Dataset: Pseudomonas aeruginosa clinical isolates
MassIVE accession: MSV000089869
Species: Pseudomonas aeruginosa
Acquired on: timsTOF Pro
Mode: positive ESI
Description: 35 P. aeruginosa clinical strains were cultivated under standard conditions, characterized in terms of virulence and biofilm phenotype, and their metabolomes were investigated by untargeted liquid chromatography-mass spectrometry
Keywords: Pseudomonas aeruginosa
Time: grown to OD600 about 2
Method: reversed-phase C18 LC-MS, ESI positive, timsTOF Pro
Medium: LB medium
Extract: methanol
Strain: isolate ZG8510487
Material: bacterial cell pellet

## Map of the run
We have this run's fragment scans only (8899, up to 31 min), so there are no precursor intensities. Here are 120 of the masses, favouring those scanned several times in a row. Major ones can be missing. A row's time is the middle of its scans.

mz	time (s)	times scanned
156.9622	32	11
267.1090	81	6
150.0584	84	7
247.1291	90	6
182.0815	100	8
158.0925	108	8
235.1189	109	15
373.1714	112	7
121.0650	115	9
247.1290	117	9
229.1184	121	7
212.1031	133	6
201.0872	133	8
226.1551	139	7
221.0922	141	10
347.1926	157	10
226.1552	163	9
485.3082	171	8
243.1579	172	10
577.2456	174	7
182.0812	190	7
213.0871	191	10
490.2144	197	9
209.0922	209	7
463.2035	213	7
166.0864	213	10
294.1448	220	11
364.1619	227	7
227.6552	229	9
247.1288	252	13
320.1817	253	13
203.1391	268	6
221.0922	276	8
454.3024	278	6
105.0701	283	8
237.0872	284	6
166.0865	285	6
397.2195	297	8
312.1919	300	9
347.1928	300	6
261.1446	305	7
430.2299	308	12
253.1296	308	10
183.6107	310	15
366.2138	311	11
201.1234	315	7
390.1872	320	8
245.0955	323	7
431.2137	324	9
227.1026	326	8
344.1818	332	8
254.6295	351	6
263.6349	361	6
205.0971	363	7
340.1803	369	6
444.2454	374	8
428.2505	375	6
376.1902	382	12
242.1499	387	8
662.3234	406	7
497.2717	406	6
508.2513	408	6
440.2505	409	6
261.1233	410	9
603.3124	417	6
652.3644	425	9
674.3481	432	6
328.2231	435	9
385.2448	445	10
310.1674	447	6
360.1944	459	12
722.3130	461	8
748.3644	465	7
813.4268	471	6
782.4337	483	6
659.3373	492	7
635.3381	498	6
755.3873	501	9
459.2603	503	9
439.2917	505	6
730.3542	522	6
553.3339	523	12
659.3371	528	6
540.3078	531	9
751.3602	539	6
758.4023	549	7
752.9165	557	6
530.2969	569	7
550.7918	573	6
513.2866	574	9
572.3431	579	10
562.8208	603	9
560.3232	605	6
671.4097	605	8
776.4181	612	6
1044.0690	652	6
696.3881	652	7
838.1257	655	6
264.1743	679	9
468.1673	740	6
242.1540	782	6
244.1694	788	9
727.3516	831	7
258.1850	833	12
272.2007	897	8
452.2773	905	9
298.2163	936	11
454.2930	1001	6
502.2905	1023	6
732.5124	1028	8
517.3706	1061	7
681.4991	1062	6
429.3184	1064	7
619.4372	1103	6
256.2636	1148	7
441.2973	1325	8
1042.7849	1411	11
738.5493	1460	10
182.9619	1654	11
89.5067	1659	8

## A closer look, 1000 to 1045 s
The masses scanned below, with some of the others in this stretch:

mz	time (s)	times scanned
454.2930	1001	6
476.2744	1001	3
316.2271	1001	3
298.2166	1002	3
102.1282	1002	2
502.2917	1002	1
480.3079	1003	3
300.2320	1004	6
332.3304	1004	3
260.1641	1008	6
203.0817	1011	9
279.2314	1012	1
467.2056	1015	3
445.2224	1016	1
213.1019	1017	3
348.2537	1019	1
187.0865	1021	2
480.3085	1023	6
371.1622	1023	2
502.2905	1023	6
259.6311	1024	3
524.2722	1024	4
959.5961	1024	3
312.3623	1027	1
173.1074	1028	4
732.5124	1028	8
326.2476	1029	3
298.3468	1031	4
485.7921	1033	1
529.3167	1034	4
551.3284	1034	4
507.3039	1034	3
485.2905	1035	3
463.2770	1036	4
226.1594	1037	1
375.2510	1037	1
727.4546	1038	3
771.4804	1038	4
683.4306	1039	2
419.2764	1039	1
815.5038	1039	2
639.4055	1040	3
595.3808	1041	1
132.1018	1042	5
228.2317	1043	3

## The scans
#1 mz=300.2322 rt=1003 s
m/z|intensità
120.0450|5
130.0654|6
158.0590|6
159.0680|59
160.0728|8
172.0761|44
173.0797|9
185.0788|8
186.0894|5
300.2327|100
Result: Best ion formula, uncertain: C20H30NO+. Class: Quinolines and derivatives. A better scan would help confirm this.
Peak formulas, by exact mass:
  120.0450 C7H6NO+
  130.0654 C9H8N+
  159.0680 C10H9NO+•
  172.0761 C11H10NO+
  300.2327 precursor
Structure candidates for C20H29NO [M+H]+, most likely first:
  2-Undecyl-4(1H)-quinolinone, CCCCCCCCCCCc1cc(=O)c2ccccc2[nH]1, p=27%
  1-methyl-2-n-decylquinolin-4(1h)-one, CCCCCCCCCCc1cc(=O)c2ccccc2n1C, p=6%
  none of these, p=67%

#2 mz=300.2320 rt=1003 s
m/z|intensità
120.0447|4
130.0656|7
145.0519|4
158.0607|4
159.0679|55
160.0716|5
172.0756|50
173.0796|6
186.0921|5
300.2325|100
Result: [M+H]+ of C20H29NO; a weak lead is 2-Undecyl-4(1H)-quinolinone, CCCCCCCCCCCc1cc(=O)c2ccccc2[nH]1 or something close to it. Class: Quinolines and derivatives.
Peak formulas, by exact mass:
  120.0447 C7H6NO+
  130.0656 C9H8N+
  158.0607 C10H8NO+
  159.0679 C10H9NO+•
  172.0756 C11H10NO+
  186.0921 C12H12NO+
  300.2325 precursor

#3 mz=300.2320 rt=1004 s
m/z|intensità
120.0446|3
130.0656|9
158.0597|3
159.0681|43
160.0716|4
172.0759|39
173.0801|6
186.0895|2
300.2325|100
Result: [M+H]+ of C20H29NO; a weak lead is 2-Undecyl-4(1H)-quinolinone, CCCCCCCCCCCc1cc(=O)c2ccccc2[nH]1 or something close to it. Class: Quinolines and derivatives.
Peak formulas, by exact mass:
  120.0446 C7H6NO+
  130.0656 C9H8N+
  158.0597 C10H8NO+
  159.0681 C10H9NO+•
  172.0759 C11H10NO+
  300.2325 precursor

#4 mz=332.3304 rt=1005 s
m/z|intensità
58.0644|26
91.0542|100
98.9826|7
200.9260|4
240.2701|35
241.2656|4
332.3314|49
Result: Likely Benzyl-dimethyl-tetradecylammonium, CCCCCCCCCCCCCC[N+](C)(C)Cc1ccccc1 or a close isomer (C23H42N, [M]+). Class: Benzene and substituted derivatives. A better scan would help confirm this.
Peak formulas, by exact mass:
  58.0644 C3H8N+
  91.0542 C7H7+
  332.3314 precursor

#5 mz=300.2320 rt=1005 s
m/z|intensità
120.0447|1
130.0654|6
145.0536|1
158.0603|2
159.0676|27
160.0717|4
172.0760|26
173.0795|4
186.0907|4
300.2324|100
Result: [M+H]+ of C20H29NO; a weak lead is 2-Undecyl-4(1H)-quinolinone, CCCCCCCCCCCc1cc(=O)c2ccccc2[nH]1 or something close to it. Class: Quinolines and derivatives.
Peak formulas, by exact mass:
  120.0447 C7H6NO+
  130.0654 C9H8N+
  158.0603 C10H8NO+
  159.0676 C10H9NO+•
  172.0760 C11H10NO+
  186.0907 C12H12NO+
  300.2324 precursor

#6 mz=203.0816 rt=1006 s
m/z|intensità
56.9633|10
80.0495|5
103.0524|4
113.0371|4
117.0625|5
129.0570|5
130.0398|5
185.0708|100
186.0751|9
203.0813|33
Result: Likely Vasicinone, O=c1c2ccccc2nc2n1CCC2O (C11H10N2O2, [M+H]+). Class: Diazanaphthalenes. A better scan would help confirm this.
Peak formulas, by exact mass:
  80.0495 C5H6N+
  185.0708 C11H9N2O+ (H2O lost)
  203.0813 precursor
Structure candidates for C11H10N2O2 [M+H]+, most likely first:
  Vasicinone, O=c1c2ccccc2nc2n1CCC2O, p=83%
  none of these, p=17%

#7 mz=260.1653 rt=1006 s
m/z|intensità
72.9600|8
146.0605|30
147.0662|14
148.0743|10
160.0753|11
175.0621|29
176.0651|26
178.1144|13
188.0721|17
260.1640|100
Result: C16H22NO2+; most likely C16H21NO2 as [M+H]+. No structure assigned.

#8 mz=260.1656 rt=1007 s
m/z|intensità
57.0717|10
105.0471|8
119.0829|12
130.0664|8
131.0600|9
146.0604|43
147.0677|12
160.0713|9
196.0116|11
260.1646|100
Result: The ion is C16H22NO2+. A better scan would help confirm this.

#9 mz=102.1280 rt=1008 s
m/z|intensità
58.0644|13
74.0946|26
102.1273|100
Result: Best ion formula, uncertain: C6H16N+. A better scan would help confirm this.

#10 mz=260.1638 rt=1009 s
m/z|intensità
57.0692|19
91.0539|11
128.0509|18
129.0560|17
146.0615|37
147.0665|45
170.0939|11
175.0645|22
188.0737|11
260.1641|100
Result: The ion is C16H22NO2+. A better scan would help confirm this.

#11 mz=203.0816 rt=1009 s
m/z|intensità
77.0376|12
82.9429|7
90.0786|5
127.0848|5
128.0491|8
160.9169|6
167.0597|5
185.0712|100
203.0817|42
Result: Likely Vasicinone, O=c1c2ccccc2nc2n1CCC2O (C11H10N2O2, [M+H]+). Class: Diazanaphthalenes. A better scan would help confirm this.
Peak formulas, by exact mass:
  128.0491 C9H6N+ (C2H5NO2 lost)
  167.0597 C11H7N2+ (2 H2O lost)
  185.0712 C11H9N2O+ (H2O lost)
  203.0817 precursor
Structure candidates for C11H10N2O2 [M+H]+, most likely first:
  Vasicinone, O=c1c2ccccc2nc2n1CCC2O, p=83%
  none of these, p=17%

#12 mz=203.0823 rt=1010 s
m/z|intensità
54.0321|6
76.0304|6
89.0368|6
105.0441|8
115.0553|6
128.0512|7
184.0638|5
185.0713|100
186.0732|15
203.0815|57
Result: Likely Vasicinone, O=c1c2ccccc2nc2n1CCC2O (C11H10N2O2, [M+H]+). A better scan would help confirm this.
Peak formulas, by exact mass:
  105.0441 C6H5N2+ (C5H6O2 lost)
  115.0553 C9H7+ (C2H4N2O2 lost)
  185.0713 C11H9N2O+ (H2O lost)
  203.0815 precursor
Structure candidates for C11H10N2O2 [M+H]+, most likely first:
  Vasicinone, O=c1c2ccccc2nc2n1CCC2O, p=78%
  none of these, p=22%

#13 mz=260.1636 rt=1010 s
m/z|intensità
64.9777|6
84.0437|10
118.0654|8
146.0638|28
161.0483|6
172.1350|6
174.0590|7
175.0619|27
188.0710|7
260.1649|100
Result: The ion is C16H22NO2+. A better scan would help confirm this.

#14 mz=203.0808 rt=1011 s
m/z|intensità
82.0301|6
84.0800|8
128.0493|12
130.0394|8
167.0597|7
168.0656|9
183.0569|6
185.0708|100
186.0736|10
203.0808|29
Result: Likely Vasicinone, O=c1c2ccccc2nc2n1CCC2O (C11H10N2O2, [M+H]+). Class: Diazanaphthalenes. A better scan would help confirm this.
Peak formulas, by exact mass:
  128.0493 C9H6N+ (C2H5NO2 lost)
  167.0597 C11H7N2+ (2 H2O lost)
  185.0708 C11H9N2O+ (H2O lost)
  203.0808 precursor
Structure candidates for C11H10N2O2 [M+H]+, most likely first:
  Vasicinone, O=c1c2ccccc2nc2n1CCC2O, p=82%
  none of these, p=18%

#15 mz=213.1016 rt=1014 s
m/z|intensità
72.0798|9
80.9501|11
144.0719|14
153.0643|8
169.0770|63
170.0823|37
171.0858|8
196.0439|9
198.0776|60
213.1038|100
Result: The ion is C13H13N2O+. A better scan would help confirm this.

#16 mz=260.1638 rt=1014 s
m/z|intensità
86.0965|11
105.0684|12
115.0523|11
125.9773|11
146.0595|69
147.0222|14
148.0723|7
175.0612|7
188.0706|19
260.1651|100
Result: C16H22NO2+; most likely C16H21NO2 as [M+H]+. No structure assigned.
Peak formulas, by exact mass:
  86.0965 C5H12N+
  146.0595 C9H8NO+
  188.0706 C11H10NO2+ (C5H12 lost)
  260.1651 precursor
Structure candidates for C16H21NO2 [M+H]+, most likely first:
  2-heptyl-3-hydroxy-4(1H)-Quinolone, CCCCCCCc1nc2ccccc2c(O)c1O, p=22%
  none of these, p=78%

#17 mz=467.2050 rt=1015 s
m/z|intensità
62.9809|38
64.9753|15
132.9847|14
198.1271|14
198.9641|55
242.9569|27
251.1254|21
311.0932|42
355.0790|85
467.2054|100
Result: Best ion formula, uncertain: C25H32NaO7+. A better scan would help confirm this.

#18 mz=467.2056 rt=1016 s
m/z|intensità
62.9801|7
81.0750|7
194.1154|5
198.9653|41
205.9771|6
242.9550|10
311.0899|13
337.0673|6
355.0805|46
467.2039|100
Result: Best ion formula, uncertain: C25H32NaO7+. A better scan would help confirm this.

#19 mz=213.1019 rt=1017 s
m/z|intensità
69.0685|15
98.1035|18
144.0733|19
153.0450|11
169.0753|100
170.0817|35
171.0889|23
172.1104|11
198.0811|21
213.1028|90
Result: C13H13N2O+; most likely C13H12N2O as [M+H]+. No structure assigned.

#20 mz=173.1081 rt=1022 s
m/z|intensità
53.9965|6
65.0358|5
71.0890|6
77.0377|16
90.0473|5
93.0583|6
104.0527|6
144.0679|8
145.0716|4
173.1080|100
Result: Best ion formula, uncertain: C11H13N2+. A better scan would help confirm this.

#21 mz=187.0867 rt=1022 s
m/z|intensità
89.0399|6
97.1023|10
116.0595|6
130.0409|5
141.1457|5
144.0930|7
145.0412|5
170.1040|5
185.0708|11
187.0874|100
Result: C11H11N2O+; most likely C11H10N2O as [M+H]+. No structure assigned.

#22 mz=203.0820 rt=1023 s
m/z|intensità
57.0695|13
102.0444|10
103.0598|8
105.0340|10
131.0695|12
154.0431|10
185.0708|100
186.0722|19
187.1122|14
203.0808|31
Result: C11H11N2O2+; most likely C11H10N2O2 as [M+H]+. No structure assigned.
Peak formulas, by exact mass:
  105.0340 C7H5O+ (C4H6N2O lost)
  185.0708 C11H9N2O+ (H2O lost)
  203.0808 precursor
Structure candidates for C11H10N2O2 [M+H]+, most likely first:
  Vasicinone, O=c1c2ccccc2nc2n1CCC2O, p=39%
  none of these, p=61%

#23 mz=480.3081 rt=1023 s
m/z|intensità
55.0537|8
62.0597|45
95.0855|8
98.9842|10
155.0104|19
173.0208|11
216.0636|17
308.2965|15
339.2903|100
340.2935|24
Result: Level 3: LPE 18:1 | C23H46NO7P | [M+H]+.
Peak formulas, by exact mass:
  55.0537 C4H7+
  62.0597 C2H8NO+
  95.0855 C7H11+
  98.9842 H4O4P+
  155.0104 C3H8O5P+
  173.0208 C3H10O6P+
  216.0636 C5H15NO6P+
  339.2903 C21H39O3+

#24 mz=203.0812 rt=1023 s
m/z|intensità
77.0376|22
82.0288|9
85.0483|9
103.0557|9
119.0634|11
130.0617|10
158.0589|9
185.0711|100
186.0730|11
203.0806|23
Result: Likely Vasicinone, O=c1c2ccccc2nc2n1CCC2O (C11H10N2O2, [M+H]+). Class: Diazanaphthalenes. A better scan would help confirm this.
Peak formulas, by exact mass:
  82.0288 C4H4NO+
  185.0711 C11H9N2O+ (H2O lost)
  203.0806 precursor
Structure candidates for C11H10N2O2 [M+H]+, most likely first:
  Vasicinone, O=c1c2ccccc2nc2n1CCC2O, p=81%
  none of these, p=19%

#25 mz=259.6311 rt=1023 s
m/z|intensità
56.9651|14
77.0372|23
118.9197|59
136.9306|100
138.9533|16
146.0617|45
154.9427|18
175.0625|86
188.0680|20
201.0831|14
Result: Unknown.

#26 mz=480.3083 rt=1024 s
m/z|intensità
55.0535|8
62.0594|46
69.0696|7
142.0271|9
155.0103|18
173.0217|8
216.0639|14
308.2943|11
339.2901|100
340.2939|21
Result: [M+H]+ of LPE 18:1, C23H46NO7P (rule-based lipid annotation).
Peak formulas, by exact mass:
  55.0535 C4H7+
  62.0594 C2H8NO+
  69.0696 C5H9+
  142.0271 C2H9NO4P+
  155.0103 C3H8O5P+
  173.0217 C3H10O6P+
  216.0639 C5H15NO6P+
  308.2943 C20H38NO+
  339.2901 C21H39O3+

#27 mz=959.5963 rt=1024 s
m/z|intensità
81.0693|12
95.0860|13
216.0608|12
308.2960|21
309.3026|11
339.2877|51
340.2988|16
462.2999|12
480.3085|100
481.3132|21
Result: Fragments with one fitting formula: 95.0860 C7H11+, 81.0693 C6H9+.

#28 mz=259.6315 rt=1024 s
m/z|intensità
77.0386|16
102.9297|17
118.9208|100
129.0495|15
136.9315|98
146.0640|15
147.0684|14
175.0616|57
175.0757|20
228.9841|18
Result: Unknown.

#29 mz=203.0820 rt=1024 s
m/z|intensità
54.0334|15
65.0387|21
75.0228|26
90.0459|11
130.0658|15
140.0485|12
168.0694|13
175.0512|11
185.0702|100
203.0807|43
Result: Likely Vasicinone, O=c1c2ccccc2nc2n1CCC2O (C11H10N2O2, [M+H]+). Class: Diazanaphthalenes.
Peak formulas, by exact mass:
  54.0334 C3H4N+
  65.0387 C5H5+
  90.0459 C7H6+•
  130.0658 C9H8N+ (C2H3NO2 lost)
  175.0512 C9H7N2O2+ (C2H4 lost)
  185.0702 C11H9N2O+ (H2O lost)
  203.0807 precursor
Structure candidates for C11H10N2O2 [M+H]+, most likely first:
  Vasicinone, O=c1c2ccccc2nc2n1CCC2O, p=87%
  4-oxido-2,3-dihydro-1H-pyrrolo[2,1-b]quinazolin-4-ium-9-one, O=c1c2ccccc2[n+]([O-])c2n1CCC2, p=4%
  none of these, p=9%

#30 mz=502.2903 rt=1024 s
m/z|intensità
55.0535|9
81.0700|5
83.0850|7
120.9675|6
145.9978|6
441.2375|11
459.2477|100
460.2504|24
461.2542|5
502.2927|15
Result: Appears at about the same time as scan 23, and the two masses fit one molecule, C23H46NO7P, as [M+H]+ there and [M+Na]+ here. So this ion is probably C23H46NNaO7P+.
Peak formulas, by exact mass:
  55.0535 C4H7+
  81.0700 C6H9+
  83.0850 C6H11+
  145.9978 C2H6NNaO3P+
  441.2375 C21H39NaO6P+ (C2H7NO lost)
  459.2477 C21H41NaO7P+ (C2H5N lost)
  502.2927 precursor

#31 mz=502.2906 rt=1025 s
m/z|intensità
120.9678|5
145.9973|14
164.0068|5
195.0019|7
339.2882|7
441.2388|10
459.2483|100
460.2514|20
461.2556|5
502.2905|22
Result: Elutes with scan 23, and together they fit one molecule, C23H46NO7P, as [M+H]+ there and [M+Na]+ here. [M+Na]+ of LPE 18:1, C23H46NO7P; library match, given at the level the spectrum supports. Class: lysophosphatidylethanolamine.
Peak formulas, by exact mass:
  120.9678 C2H2O4P+
  145.9973 C2H6NNaO3P+
  441.2388 C21H39NaO6P+ (C2H7NO lost)
  459.2483 C21H41NaO7P+ (C2H5N lost)
  502.2905 precursor

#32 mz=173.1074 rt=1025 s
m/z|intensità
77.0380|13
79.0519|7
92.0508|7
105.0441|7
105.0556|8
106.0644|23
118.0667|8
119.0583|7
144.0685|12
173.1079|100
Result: Best ion formula, uncertain: C11H13N2+.

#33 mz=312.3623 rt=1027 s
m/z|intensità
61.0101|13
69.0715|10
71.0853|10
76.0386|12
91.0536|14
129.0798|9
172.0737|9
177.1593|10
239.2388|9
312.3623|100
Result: Best ion formula, uncertain: C21H46N+.

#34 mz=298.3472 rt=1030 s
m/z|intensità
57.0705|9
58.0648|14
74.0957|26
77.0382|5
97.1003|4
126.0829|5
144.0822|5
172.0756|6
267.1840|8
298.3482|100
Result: The ion is C20H44N+. Class: Organonitrogen compounds.
Peak formulas, by exact mass:
  57.0705 C4H9+
  58.0648 C3H8N+
  74.0957 C4H12N+
  97.1003 C7H13+
  298.3482 precursor

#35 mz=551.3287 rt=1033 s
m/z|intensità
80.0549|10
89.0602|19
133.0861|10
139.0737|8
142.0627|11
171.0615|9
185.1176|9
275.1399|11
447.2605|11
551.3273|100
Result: Fragments with one fitting formula: 133.0861 C6H13O3+, 89.0602 C4H9O2+. Often a marker: 133.0861 (polyethylene glycol unit), 89.0602 (polyethylene glycol unit); isomers are possible.

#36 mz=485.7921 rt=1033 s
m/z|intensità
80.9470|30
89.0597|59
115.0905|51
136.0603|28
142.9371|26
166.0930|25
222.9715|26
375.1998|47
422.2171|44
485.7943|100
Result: Fragments with one fitting formula: 89.0597 C4H9O2+. Often a marker: 89.0597 (polyethylene glycol unit); isomers are possible.

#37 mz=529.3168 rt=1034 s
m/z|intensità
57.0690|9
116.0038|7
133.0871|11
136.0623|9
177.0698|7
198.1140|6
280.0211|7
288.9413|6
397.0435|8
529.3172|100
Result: Unknown.

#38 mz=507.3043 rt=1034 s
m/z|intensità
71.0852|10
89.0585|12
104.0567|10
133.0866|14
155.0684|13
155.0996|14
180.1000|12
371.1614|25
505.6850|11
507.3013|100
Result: Fragments with one fitting formula: 133.0866 C6H13O3+, 71.0852 C5H11+. Often a marker: 133.0866 (polyethylene glycol unit); isomers are possible.

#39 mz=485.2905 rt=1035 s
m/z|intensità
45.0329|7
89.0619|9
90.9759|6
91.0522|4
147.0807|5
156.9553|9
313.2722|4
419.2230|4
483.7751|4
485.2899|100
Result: Fragments with one fitting formula: 45.0329 C2H5O+.

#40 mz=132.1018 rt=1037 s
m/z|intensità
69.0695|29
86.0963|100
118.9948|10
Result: C6H14NO2+; most likely C6H13NO2 as [M+H]+. No structure assigned. Class: Carboxylic acids and derivatives.
Peak formulas, by exact mass:
  69.0695 C5H9+ (CH5NO2 lost)
  86.0963 C5H12N+ (CH2O2 lost)

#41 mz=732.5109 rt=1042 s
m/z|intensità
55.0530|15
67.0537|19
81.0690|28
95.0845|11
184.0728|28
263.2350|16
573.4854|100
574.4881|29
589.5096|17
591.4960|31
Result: Fragments with one fitting formula: 67.0537 C5H7+.

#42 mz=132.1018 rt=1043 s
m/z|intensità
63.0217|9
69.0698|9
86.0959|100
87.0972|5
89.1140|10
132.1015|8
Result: C6H14NO2+; most likely C6H13NO2 as [M+H]+. No structure assigned. Class: Carboxylic acids and derivatives.
Peak formulas, by exact mass:
  69.0698 C5H9+ (CH5NO2 lost)
  86.0959 C5H12N+ (CH2O2 lost)
  132.1015 precursor
Structure candidates for C6H13NO2 [M+H]+, most likely first:
  Leucine, CC(C)CC(N)C(=O)O, p=30%
  Isoleucine, CCC(C)C(N)C(=O)O, p=9%
  Norleucine, CCCCC(N)C(=O)O, p=5%
  none of these, p=56%

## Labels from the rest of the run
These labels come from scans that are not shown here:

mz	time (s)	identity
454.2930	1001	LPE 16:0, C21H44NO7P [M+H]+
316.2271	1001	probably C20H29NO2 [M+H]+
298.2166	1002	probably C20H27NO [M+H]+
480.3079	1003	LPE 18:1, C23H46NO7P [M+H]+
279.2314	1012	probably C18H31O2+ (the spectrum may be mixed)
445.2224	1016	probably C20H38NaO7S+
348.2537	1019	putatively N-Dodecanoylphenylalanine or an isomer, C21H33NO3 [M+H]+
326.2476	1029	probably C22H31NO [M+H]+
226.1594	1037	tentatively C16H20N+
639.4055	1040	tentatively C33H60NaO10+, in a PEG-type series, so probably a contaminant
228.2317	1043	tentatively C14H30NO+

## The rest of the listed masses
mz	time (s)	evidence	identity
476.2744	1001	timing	probably [M+Na]+ of the molecule that gives 454.2930 (LPE 16:0)
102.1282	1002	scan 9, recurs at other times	tentatively C6H16N+ (perhaps background, or a peak's tail)
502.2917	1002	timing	probably [M+Na]+ of the molecule that gives 480.3079 (LPE 18:1)
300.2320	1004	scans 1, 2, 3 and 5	tentatively 2-Undecyl-4(1H)-quinolinone or an isomer, C20H29NO [M+H]+
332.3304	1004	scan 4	likely Benzyl-dimethyl-tetradecylammonium or an isomer, C23H42N [M]+, usually a lab contaminant
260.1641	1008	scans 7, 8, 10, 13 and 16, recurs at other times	probably C16H21NO2 [M+H]+ (perhaps background, or a peak's tail)
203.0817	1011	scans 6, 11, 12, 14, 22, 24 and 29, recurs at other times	likely Vasicinone, C11H10N2O2 [M+H]+ (perhaps background, or a peak's tail)
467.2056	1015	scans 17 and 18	tentatively C25H32NaO7+
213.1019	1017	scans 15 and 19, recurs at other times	probably C13H12N2O [M+H]+ (perhaps background, or a peak's tail)
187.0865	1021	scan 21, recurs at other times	probably C11H10N2O [M+H]+ (perhaps background, or a peak's tail)
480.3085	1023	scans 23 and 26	LPE 18:1, C23H46NO7P [M+H]+
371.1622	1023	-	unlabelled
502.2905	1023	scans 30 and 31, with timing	probably [M+Na]+ of the molecule that gives 480.3085 (LPE 18:1)
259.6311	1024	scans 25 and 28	unlabelled
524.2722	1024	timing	probably [M+2Na-H]+ of the molecule that gives 480.3085 (LPE 18:1)
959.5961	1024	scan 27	unlabelled
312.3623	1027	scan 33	tentatively C21H46N+
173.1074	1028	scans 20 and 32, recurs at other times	tentatively C11H13N2+ (perhaps background, or a peak's tail)
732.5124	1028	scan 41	unlabelled
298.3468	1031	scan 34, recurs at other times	C20H44N+ (perhaps background, or a peak's tail)
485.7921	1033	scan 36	unlabelled
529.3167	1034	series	likely an ethoxylated polymer, one of a series 44.026 Da apart in neutral mass
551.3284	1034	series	likely an ethoxylated polymer, one of a series 44.026 Da apart in neutral mass
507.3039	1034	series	likely an ethoxylated polymer, one of a series 44.026 Da apart in neutral mass
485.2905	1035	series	likely an ethoxylated polymer, one of a series 44.026 Da apart in neutral mass
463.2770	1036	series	likely an ethoxylated polymer, one of a series 44.026 Da apart in neutral mass
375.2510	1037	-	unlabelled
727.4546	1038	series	likely an ethoxylated polymer, one of a series 44.026 Da apart in neutral mass
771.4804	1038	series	likely an ethoxylated polymer, one of a series 44.026 Da apart in neutral mass
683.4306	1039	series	likely an ethoxylated polymer, one of a series 44.026 Da apart in neutral mass
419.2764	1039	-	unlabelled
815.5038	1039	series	likely an ethoxylated polymer, one of a series 44.026 Da apart in neutral mass
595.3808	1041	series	likely an ethoxylated polymer, one of a series 44.026 Da apart in neutral mass
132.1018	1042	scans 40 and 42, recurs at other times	probably C6H13NO2 [M+H]+ (perhaps background, or a peak's tail)

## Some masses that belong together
- At 1001 s, 2 masses probably come from one molecule, LPE 16:0 (C21H44NO7P): 454.2930 [M+H]+ and 476.2744 [M+Na]+.
- At 1003 s, 2 masses probably come from one molecule, LPE 18:1 (C23H46NO7P): 480.3079 [M+H]+ and 502.2917 [M+Na]+.
- At 1023 s, 3 masses probably come from one molecule, LPE 18:1 (C23H46NO7P): 480.3085 [M+H]+, 502.2905 [M+Na]+ and 524.2722 [M+2Na-H]+.